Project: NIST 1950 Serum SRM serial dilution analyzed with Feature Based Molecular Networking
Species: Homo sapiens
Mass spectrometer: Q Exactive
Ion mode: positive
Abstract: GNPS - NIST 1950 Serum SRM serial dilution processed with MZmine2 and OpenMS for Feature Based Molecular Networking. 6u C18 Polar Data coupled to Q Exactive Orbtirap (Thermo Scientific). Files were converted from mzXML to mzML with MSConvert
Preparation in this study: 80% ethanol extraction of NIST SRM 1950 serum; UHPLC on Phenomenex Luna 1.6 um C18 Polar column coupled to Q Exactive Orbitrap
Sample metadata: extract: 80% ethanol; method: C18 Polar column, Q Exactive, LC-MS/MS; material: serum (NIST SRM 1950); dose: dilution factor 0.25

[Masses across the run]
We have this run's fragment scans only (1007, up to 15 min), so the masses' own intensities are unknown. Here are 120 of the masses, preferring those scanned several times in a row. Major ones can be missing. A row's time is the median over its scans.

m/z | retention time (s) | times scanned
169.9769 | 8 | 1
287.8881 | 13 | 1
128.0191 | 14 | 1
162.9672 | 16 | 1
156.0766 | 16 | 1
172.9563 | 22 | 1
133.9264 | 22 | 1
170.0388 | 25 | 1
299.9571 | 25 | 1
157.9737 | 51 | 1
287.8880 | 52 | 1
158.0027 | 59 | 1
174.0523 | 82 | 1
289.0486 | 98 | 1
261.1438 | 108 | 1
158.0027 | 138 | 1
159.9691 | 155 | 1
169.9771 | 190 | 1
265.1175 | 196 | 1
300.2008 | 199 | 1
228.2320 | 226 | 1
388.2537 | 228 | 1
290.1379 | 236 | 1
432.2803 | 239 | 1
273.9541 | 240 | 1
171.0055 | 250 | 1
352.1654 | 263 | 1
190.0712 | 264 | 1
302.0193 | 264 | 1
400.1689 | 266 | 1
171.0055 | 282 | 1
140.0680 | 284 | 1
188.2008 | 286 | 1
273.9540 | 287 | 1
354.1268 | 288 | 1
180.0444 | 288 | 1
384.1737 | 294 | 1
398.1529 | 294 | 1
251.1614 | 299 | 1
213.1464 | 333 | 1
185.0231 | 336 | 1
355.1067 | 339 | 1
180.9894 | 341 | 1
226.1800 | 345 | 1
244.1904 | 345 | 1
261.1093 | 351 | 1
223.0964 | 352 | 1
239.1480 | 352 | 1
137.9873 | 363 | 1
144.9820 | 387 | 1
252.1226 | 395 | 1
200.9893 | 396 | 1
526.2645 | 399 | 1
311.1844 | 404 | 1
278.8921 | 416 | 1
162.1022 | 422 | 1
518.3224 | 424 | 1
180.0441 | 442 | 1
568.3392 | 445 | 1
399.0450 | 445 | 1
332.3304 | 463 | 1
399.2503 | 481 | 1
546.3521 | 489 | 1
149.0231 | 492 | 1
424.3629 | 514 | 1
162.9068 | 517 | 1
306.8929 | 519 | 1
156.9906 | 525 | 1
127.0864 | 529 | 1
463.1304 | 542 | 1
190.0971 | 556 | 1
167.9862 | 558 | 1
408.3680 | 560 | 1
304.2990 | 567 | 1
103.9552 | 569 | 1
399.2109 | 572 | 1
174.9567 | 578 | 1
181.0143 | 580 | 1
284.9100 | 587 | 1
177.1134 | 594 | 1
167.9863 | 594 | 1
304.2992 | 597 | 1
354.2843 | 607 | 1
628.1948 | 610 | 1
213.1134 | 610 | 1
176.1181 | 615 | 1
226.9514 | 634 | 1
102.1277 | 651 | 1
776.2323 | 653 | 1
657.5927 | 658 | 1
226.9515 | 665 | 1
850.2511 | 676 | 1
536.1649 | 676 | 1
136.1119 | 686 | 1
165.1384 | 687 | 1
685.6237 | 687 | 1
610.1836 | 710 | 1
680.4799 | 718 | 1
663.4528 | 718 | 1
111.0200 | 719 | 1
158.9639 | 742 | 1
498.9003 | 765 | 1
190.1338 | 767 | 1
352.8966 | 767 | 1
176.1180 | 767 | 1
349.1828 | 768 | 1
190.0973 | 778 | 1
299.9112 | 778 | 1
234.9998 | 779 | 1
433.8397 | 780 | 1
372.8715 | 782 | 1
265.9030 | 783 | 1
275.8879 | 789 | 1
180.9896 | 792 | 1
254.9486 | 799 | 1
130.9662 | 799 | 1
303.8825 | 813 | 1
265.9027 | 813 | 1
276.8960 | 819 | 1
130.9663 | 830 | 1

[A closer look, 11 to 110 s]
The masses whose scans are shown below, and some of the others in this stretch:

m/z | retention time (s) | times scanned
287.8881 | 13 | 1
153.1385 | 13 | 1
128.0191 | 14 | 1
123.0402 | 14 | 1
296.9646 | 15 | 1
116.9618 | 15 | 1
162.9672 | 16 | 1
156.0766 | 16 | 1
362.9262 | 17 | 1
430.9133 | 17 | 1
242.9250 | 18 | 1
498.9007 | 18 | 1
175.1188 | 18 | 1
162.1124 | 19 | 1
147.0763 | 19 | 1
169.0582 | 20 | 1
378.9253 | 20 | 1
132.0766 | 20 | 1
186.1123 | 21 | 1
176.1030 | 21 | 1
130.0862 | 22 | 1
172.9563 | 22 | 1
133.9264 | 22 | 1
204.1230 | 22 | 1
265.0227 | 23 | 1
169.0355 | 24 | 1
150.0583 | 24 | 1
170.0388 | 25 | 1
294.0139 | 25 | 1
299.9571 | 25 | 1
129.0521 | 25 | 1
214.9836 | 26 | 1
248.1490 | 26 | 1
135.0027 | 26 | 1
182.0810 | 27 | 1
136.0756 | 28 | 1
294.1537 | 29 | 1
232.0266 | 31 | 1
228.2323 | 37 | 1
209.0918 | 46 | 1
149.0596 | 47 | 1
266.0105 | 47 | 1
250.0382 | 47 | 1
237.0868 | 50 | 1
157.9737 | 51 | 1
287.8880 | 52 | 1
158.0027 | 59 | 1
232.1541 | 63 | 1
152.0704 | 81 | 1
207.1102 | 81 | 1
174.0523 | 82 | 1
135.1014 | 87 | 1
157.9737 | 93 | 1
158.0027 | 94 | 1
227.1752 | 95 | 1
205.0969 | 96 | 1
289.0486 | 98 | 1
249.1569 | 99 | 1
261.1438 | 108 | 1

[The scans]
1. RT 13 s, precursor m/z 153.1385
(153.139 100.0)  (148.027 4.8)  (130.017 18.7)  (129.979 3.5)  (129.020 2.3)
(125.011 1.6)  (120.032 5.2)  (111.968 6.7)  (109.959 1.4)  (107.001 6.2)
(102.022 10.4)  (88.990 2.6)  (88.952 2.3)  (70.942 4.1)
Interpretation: Ion formula probably C9H17N2+. This ion alone may not settle the call.

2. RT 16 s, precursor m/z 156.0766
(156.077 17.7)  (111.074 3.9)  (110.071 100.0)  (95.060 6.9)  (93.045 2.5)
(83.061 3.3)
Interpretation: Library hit: histidine; C6H9N3O2; [M+H]+; NC(Cc1cnc[nH]1)C(=O)O.
Annotated peaks:
- 83.061: C4H7N2+ (loss of C2H3NO2)
- 93.045: C5H5N2+ (loss of CH5NO2)
- 95.060: C5H7N2+ (loss of CH3NO2)
- 110.071: C5H8N3+ histidine immonium
- 156.077: C6H10N3O2+ (precursor)

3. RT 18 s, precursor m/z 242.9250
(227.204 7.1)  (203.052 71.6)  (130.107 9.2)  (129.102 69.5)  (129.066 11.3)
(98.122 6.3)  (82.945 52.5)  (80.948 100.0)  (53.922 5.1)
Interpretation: No confident match or formula.

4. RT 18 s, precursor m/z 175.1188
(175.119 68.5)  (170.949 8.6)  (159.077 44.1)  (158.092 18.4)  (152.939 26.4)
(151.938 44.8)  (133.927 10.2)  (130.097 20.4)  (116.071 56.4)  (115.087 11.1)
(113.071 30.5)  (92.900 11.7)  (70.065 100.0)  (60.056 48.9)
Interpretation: C6H14N4O2, [M+H]+: Arginine or an isomer (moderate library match). N=C(N)NCCCC(N)C(=O)O.
Annotated peaks:
- 70.065: C4H8N+ (loss of C2H7N3O2)
- 113.071: C5H9N2O+ (loss of CH6N2O)
- 115.087: C5H11N2O+ (loss of CH4N2O)
- 116.071: C5H10NO2+ (loss of CH5N3)
- 130.097: C5H12N3O+ (loss of CH3NO)
- 158.092: C6H12N3O2+ (loss of NH3)
- 175.119: C6H15N4O2+ (precursor)

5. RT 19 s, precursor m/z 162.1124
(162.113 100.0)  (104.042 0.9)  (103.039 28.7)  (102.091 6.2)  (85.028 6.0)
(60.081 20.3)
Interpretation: The ion is C7H16NO3+. (p = 1.00).
Annotated peaks:
- 60.081: C3H10N+ (loss of C4H6O3)
- 85.028: C4H5O2+
- 102.091: C5H12NO+ (loss of C2H4O2)
- 103.039: C4H7O3+ (loss of C3H9N)
- 162.113: C7H16NO3+ (precursor)

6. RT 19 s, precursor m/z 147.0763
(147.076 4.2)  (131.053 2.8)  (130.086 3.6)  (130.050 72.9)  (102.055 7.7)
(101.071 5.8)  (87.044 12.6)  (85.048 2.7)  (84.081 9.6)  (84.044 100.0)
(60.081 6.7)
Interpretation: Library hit: Glutamine; C5H10N2O3; [M+H]+; NC(CCC(=N)O)C(=O)O. A positional isomer or stereoisomer could give the same spectrum.
Annotated peaks:
- 84.044: C4H6NO+ (loss of CH5NO2)
- 101.071: C4H9N2O+ (loss of CH2O2)
- 102.055: C4H8NO2+ (loss of CH3NO)
- 130.050: C5H8NO3+ (loss of NH3)
- 147.076: C5H11N2O3+ (precursor)

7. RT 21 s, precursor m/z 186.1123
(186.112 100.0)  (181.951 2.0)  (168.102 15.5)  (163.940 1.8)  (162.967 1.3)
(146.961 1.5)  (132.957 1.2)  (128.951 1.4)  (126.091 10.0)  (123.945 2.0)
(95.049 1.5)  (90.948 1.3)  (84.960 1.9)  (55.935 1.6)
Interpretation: The ion is C9H16NO3+. This ion alone may not settle the call. (p = 0.97).
Annotated peaks:
- 95.049: C6H7O+ (loss of C3H9NO2)
- 126.091: C7H12NO+ (loss of C2H4O2)
- 168.102: C9H14NO2+ (loss of H2O)
- 186.112: C9H16NO3+ (precursor)

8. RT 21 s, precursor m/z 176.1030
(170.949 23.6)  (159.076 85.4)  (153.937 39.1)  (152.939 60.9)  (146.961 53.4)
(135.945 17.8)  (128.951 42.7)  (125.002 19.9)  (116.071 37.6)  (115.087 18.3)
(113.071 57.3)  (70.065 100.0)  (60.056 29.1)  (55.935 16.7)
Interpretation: C6H14N3O3+; most likely C6H13N3O3 as [M+H]+. No structure assigned. (p = 0.90). Class: Carboxylic acids and derivatives.
Annotated peaks:
- 70.065: C4H8N+ (loss of C2H6N2O3)
- 113.071: C5H9N2O+ (loss of CH5NO2)
- 115.087: C5H11N2O+ (loss of CH3NO2)
- 116.071: C5H10NO2+ (loss of CH4N2O)
- 159.076: C6H11N2O3+ (loss of NH3)
Structure candidates for C6H13N3O3 [M+H]+, most likely first:
- Citrulline, NC(=O)NCCCC(N)C(=O)O 0.38
- 5-Guanidino-2-hydroxypentanoic acid, N=C(N)NCCCC(O)C(=O)O 0.10
- none of these 0.52

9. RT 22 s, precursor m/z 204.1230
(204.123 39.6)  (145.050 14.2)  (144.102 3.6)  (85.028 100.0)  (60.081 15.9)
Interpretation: The ion is C9H18NO4+. (p = 1.00).
Annotated peaks:
- 60.081: C3H10N+ (loss of C6H8O4)
- 85.028: C4H5O2+ (loss of C5H13NO2)
- 145.050: C6H9O4+ (loss of C3H9N)
- 204.123: C9H18NO4+ (precursor)

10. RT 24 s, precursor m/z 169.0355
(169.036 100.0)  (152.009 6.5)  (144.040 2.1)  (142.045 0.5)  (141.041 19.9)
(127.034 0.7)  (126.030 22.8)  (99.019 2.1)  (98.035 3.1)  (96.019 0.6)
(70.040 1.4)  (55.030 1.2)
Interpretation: [M+H]+, C5H4N4O3, [nH]1c(=O)[nH]c2[nH]c(=O)[nH]c(=O)c12, Uric acid [level 2].
Annotated peaks:
- 96.019: C3H2N3O+ (loss of C2H3NO2)
- 98.035: C3H4N3O+ (loss of C2HNO2)
- 99.019: C3H3N2O2+ (loss of C2H2N2O)
- 126.030: C4H4N3O2+ (loss of HNCO)
- 141.041: C4H5N4O2+ (loss of CO)
- 169.036: C5H5N4O3+ (precursor)

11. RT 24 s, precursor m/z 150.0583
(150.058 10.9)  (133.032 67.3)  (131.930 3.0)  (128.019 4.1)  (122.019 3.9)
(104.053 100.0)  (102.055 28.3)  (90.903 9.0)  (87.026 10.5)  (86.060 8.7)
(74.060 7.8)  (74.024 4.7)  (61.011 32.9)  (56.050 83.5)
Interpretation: Level 2: Methionine | C5H11NO2S | [M+H]+ | CSCCC(N)C(=O)O.
Annotated peaks:
- 56.050: C3H6N+ (loss of C2H6O2S)
- 61.011: C2H5S+ (loss of C3H7NO2)
- 74.024: C2H4NO2+ (loss of C3H8S)
- 74.060: C3H8NO+ (loss of C2H4OS)
- 87.026: C4H7S+ (loss of CH5NO2)
- 102.055: C4H8NO2+ (loss of CH4S)
- 104.053: C4H10NS+ (loss of CH2O2)
- 133.032: C5H9O2S+ (loss of NH3)
- 150.058: C5H12NO2S+ (precursor)

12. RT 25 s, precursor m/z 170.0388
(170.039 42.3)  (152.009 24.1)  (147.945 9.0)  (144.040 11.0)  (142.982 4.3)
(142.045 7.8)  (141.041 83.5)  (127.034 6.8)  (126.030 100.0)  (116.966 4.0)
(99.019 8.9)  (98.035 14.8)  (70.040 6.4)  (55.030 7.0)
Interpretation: Likely Uric acid, O=c1[nH]c(=O)c2[nH]c(O)nc2[nH]1 (C5H4N4O3, [M+H]+). The selected precursor is its M+1 isotope peak. (p = 0.83)

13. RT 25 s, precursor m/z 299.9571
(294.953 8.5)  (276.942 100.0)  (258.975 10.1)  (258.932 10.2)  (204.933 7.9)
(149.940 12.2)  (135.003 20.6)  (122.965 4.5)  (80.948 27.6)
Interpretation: Likely inorganic or metal-containing ion. (p = 0.65)

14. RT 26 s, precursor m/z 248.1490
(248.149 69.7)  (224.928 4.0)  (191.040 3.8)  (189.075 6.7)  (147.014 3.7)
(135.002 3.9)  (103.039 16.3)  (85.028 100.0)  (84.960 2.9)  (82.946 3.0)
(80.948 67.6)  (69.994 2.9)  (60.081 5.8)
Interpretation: Fragments are those of a acylcarnitine. Mass fits CAR 4:0;O, C11H21NO5, as [M+H]+. Only the carbons, unsaturation and extra oxygens of the chain are known.
Annotated peaks:
- 60.081: C3H10N+ (loss of C8H12O5)
- 85.028: C4H5O2+ (loss of C7H17NO3)
- 103.039: C4H7O3+ (loss of C7H15NO2)
- 189.075: C8H13O5+ (loss of C3H9N)
- 248.149: C11H22NO5+ (precursor)

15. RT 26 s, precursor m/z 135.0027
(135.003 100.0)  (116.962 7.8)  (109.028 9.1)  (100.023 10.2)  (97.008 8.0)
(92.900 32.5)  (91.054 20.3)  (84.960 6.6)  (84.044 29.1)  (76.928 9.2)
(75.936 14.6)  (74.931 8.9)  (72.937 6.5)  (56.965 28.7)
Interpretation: Likely inorganic or metal-containing ion. (p = 0.65)

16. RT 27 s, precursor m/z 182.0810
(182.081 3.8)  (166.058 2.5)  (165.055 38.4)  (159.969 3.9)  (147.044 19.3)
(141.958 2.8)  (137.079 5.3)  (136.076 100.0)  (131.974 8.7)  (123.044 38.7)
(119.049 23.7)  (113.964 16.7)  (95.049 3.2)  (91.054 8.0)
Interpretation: [M+H]+, C9H11NO3, NC(Cc1ccc(O)cc1)C(=O)O, Tyrosine [level 2].
Annotated peaks:
- 91.054: C7H7+ (loss of C2H5NO3)
- 95.049: C6H7O+ (loss of C3H5NO2)
- 119.049: C8H7O+ (loss of CH5NO2)
- 123.044: C7H7O2+ (loss of C2H5NO)
- 136.076: C8H10NO+ (loss of CH2O2)
- 147.044: C9H7O2+ (loss of H2O + NH3)
- 165.055: C9H9O3+ (loss of NH3)
- 182.081: C9H12NO3+ (precursor)

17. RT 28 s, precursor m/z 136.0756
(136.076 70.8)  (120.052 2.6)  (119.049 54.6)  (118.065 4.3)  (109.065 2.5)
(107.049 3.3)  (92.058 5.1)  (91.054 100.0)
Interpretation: The ion is C8H10NO+. May be an in-source fragment. (p = 1.00).
Annotated peaks:
- 91.054: C7H7+ (loss of CH3NO)
- 118.065: C8H8N+ (loss of H2O)
- 119.049: C8H7O+ (loss of NH3)
- 136.076: C8H10NO+ (precursor)

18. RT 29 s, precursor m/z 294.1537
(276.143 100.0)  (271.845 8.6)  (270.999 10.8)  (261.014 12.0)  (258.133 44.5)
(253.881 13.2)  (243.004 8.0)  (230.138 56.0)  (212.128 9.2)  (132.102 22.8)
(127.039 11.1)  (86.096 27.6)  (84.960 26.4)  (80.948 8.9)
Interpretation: C12H24NO7+; most likely C12H23NO7 as [M+H]+. No structure assigned. (p = 0.93).
Annotated peaks:
- 86.096: C5H12N+
- 127.039: C6H7O3+
- 132.102: C6H14NO2+ (loss of C6H10O5)
- 212.128: C11H18NO3+
- 230.138: C11H20NO4+ (loss of CH2O2 + H2O)
- 258.133: C12H20NO5+ (loss of 2 H2O)
- 276.143: C12H22NO6+ (loss of H2O)

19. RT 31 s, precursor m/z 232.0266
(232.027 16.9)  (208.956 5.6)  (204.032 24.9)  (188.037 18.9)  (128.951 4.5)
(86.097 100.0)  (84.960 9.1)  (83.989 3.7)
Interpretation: Precursor loses CO to 204.032, CO2 to 188.037.

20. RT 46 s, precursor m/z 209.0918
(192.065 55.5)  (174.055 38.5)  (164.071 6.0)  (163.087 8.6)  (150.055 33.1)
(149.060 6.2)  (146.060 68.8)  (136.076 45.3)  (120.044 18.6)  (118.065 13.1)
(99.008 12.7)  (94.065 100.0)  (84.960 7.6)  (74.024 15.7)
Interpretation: Kynurenine, C10H12N2O3, [M+H]+, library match (level 2). SMILES Nc1ccccc1C(=O)CC(N)C(=O)O No standard was run, so an isomer is possible.
Annotated peaks:
- 74.024: C2H4NO2+ (loss of C8H9NO)
- 94.065: C6H8N+ (loss of C4H5NO3)
- 99.008: C4H3O3+ (loss of C6H10N2)
- 118.065: C8H8N+ (loss of C2H5NO3)
- 120.044: C7H6NO+ (loss of C3H7NO2)
- 136.076: C8H10NO+ (loss of C2H3NO2)
- 146.060: C9H8NO+ (loss of CH5NO2)
- 150.055: C8H8NO2+ (loss of C2H5NO)
- 163.087: C9H11N2O+ (loss of CH2O2)
- 164.071: C9H10NO2+ (loss of CH3NO)
- 174.055: C10H8NO2+ (loss of H2O + NH3)
- 192.065: C10H10NO3+ (loss of NH3)

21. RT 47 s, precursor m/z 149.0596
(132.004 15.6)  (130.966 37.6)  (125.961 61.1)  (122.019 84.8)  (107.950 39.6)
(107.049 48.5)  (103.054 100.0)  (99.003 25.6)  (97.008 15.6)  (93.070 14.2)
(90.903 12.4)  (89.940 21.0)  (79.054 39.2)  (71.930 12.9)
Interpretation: C9H9O2+; most likely C9H8O2 as [M+H]+. No structure assigned. Some main peaks are unassigned, so the spectrum may be mixed.

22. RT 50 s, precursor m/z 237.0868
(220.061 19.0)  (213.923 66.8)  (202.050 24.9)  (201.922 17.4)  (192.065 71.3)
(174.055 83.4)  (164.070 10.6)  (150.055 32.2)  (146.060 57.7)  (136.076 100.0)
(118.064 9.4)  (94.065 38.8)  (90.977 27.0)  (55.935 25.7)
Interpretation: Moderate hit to Formylkynurenine, NC(CC(=O)c1ccccc1NC=O)C(=O)O; C11H12N2O4 as [M+H]+. The formula is firmer than the structure.
Annotated peaks:
- 94.065: C6H8N+ (loss of C5H5NO4)
- 118.064: C8H8N+ (loss of C3H5NO4)
- 136.076: C8H10NO+ (loss of C3H3NO3)
- 146.060: C9H8NO+ (loss of C2H5NO3)
- 150.055: C8H8NO2+ (loss of C3H5NO2)
- 164.070: C9H10NO2+ (loss of C2H3NO2)
- 174.055: C10H8NO2+ (loss of CH5NO2)
- 192.065: C10H10NO3+ (loss of CH3NO)
- 202.050: C11H8NO3+ (loss of H2O + NH3)
- 220.061: C11H10NO4+ (loss of NH3)

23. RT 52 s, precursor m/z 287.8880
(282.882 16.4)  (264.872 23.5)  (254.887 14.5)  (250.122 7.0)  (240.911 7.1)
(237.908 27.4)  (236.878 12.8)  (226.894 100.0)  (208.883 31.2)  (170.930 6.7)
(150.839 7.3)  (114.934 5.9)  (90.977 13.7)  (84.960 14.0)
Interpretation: Likely inorganic or metal-containing ion. (p = 0.80)

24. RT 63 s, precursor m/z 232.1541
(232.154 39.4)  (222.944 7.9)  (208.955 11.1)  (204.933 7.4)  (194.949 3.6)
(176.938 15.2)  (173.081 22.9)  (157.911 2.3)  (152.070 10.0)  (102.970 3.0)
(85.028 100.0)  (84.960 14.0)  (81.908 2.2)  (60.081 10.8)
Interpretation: [M+H]+ of CAR 4:0, C11H21NO4 (rule-based lipid annotation). Branching and the place of the chain on the backbone are not determined.
Annotated peaks:
- 60.081: C3H10N+ (loss of C8H12O4)
- 85.028: C4H5O2+ (loss of C7H17NO2)
- 152.070: C8H10NO2+
- 173.081: C8H13O4+ (loss of C3H9N)
- 232.154: C11H22NO4+ (precursor)

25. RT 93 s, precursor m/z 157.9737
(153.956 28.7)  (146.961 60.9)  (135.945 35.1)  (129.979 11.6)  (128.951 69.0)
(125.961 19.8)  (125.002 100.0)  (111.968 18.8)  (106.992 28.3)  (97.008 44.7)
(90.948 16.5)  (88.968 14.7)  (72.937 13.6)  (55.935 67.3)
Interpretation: Likely inorganic or metal-containing ion. (p = 0.80)

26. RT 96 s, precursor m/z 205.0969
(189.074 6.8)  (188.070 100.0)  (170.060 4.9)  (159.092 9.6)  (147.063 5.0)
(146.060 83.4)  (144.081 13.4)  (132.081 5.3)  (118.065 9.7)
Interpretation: [M+H]+ of Tryptophan (C11H12N2O2); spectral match. NC(Cc1c[nH]c2ccccc12)C(=O)O The isomer O=C(O)CNCc1c[nH]c2ccccc12 fits about as well.
Annotated peaks:
- 118.065: C8H8N+ (loss of C3H5NO2)
- 132.081: C9H10N+ (loss of C2H3NO2)
- 144.081: C10H10N+ (loss of CH3NO2)
- 146.060: C9H8NO+ (loss of C2H5NO)
- 159.092: C10H11N2+ (loss of CH2O2)
- 170.060: C11H8NO+ (loss of H2O + NH3)
- 188.070: C11H10NO2+ (loss of NH3)

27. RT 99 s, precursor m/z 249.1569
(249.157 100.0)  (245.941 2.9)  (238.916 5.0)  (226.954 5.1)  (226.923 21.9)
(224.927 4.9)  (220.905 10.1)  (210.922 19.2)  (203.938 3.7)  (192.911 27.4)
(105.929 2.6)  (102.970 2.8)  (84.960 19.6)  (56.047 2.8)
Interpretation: Likely inorganic or metal-containing ion. (p = 0.80)

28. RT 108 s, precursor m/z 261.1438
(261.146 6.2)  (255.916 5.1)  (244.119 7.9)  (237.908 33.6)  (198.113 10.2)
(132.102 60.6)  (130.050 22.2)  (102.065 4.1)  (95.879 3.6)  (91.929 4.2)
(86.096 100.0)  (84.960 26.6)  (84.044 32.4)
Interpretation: [M+H]+ of C11H20N2O5; a weak lead is gamma-Glutamylleucine, CC(C)CC(NC(=O)CCC(N)C(=O)O)C(=O)O or something close to it. (p = 0.56).
Annotated peaks:
- 84.044: C4H6NO+ (loss of C7H15NO4)
- 86.096: C5H12N+ (loss of C6H9NO5)
- 130.050: C5H8NO3+ (loss of C6H13NO2)
- 132.102: C6H14NO2+ (loss of C5H7NO3)
- 198.113: C10H16NO3+ (loss of CH5NO2)
- 244.119: C11H18NO5+ (loss of NH3)
- 261.146: C11H21N2O5+ (precursor)

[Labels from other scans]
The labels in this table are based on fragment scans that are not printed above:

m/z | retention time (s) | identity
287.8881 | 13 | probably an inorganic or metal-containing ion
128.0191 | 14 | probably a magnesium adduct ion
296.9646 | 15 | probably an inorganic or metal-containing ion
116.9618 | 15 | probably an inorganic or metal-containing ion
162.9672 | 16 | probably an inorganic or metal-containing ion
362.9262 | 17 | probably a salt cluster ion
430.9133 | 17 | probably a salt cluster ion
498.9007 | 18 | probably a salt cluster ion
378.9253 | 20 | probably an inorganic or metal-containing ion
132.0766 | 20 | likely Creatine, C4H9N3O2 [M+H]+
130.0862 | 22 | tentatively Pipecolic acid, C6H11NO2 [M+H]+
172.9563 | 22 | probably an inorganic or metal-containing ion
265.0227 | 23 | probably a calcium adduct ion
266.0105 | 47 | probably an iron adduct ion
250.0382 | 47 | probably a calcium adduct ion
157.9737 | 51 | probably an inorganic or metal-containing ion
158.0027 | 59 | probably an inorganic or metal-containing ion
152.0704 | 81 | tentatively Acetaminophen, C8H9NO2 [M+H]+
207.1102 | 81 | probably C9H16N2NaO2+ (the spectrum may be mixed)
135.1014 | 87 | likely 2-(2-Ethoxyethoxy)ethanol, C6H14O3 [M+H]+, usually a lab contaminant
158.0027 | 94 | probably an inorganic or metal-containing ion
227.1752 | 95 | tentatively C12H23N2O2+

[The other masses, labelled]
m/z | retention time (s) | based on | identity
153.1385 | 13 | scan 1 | tentatively C9H17N2+
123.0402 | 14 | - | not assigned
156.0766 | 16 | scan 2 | putatively histidine, C6H9N3O2 [M+H]+
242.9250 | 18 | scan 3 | not assigned
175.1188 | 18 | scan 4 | tentatively Arginine or an isomer, C6H14N4O2 [M+H]+
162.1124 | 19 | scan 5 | C7H16NO3+
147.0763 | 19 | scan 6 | putatively Glutamine, C5H10N2O3 [M+H]+
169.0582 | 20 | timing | probably [M+Na]+ of the molecule that gives 147.0763 (putatively Glutamine)
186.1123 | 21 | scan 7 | probably C9H16NO3+
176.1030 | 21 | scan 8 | probably C6H13N3O3 [M+H]+
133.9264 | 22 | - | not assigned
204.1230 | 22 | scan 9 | C9H18NO4+
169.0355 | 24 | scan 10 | putatively Uric acid, C5H4N4O3 [M+H]+
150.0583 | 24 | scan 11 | putatively Methionine, C5H11NO2S [M+H]+
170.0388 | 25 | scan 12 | perhaps an isotope peak of C5H5N4O3+
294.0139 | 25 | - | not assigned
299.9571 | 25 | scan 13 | probably an inorganic or metal-containing ion
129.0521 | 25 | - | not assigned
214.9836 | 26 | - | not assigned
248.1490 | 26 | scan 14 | CAR 4:0;O, C11H21NO5 [M+H]+
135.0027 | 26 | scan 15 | probably an inorganic or metal-containing ion
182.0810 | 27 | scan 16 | putatively Tyrosine, C9H11NO3 [M+H]+
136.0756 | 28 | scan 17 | C8H10NO+
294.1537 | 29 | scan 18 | probably C12H23NO7 [M+H]+
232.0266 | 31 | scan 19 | not assigned
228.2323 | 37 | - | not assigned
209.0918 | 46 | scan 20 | putatively Kynurenine, C10H12N2O3 [M+H]+
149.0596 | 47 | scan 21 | probably C9H8O2 [M+H]+ (the spectrum may be mixed)
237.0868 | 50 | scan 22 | tentatively Formylkynurenine or an isomer, C11H12N2O4 [M+H]+
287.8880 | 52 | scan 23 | probably an inorganic or metal-containing ion
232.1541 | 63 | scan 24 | CAR 4:0, C11H21NO4 [M+H]+
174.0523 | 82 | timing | probably [M+Na]+ of the molecule that gives 152.0704 (tentatively Acetaminophen)
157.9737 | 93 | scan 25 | probably an inorganic or metal-containing ion
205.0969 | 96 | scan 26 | putatively Tryptophan or an isomer, C11H12N2O2 [M+H]+
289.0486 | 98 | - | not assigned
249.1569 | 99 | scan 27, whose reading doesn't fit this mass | not assigned
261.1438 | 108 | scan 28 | tentatively gamma-Glutamylleucine or an isomer, C11H20N2O5 [M+H]+

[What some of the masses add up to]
- At 19 s, 2 masses probably come from one molecule, putatively Glutamine (C5H10N2O3): 147.0763 [M+H]+ and 169.0582 [M+Na]+.
- At 81 s, 2 masses probably come from one molecule, tentatively Acetaminophen (C8H9NO2): 152.0704 [M+H]+ and 174.0523 [M+Na]+.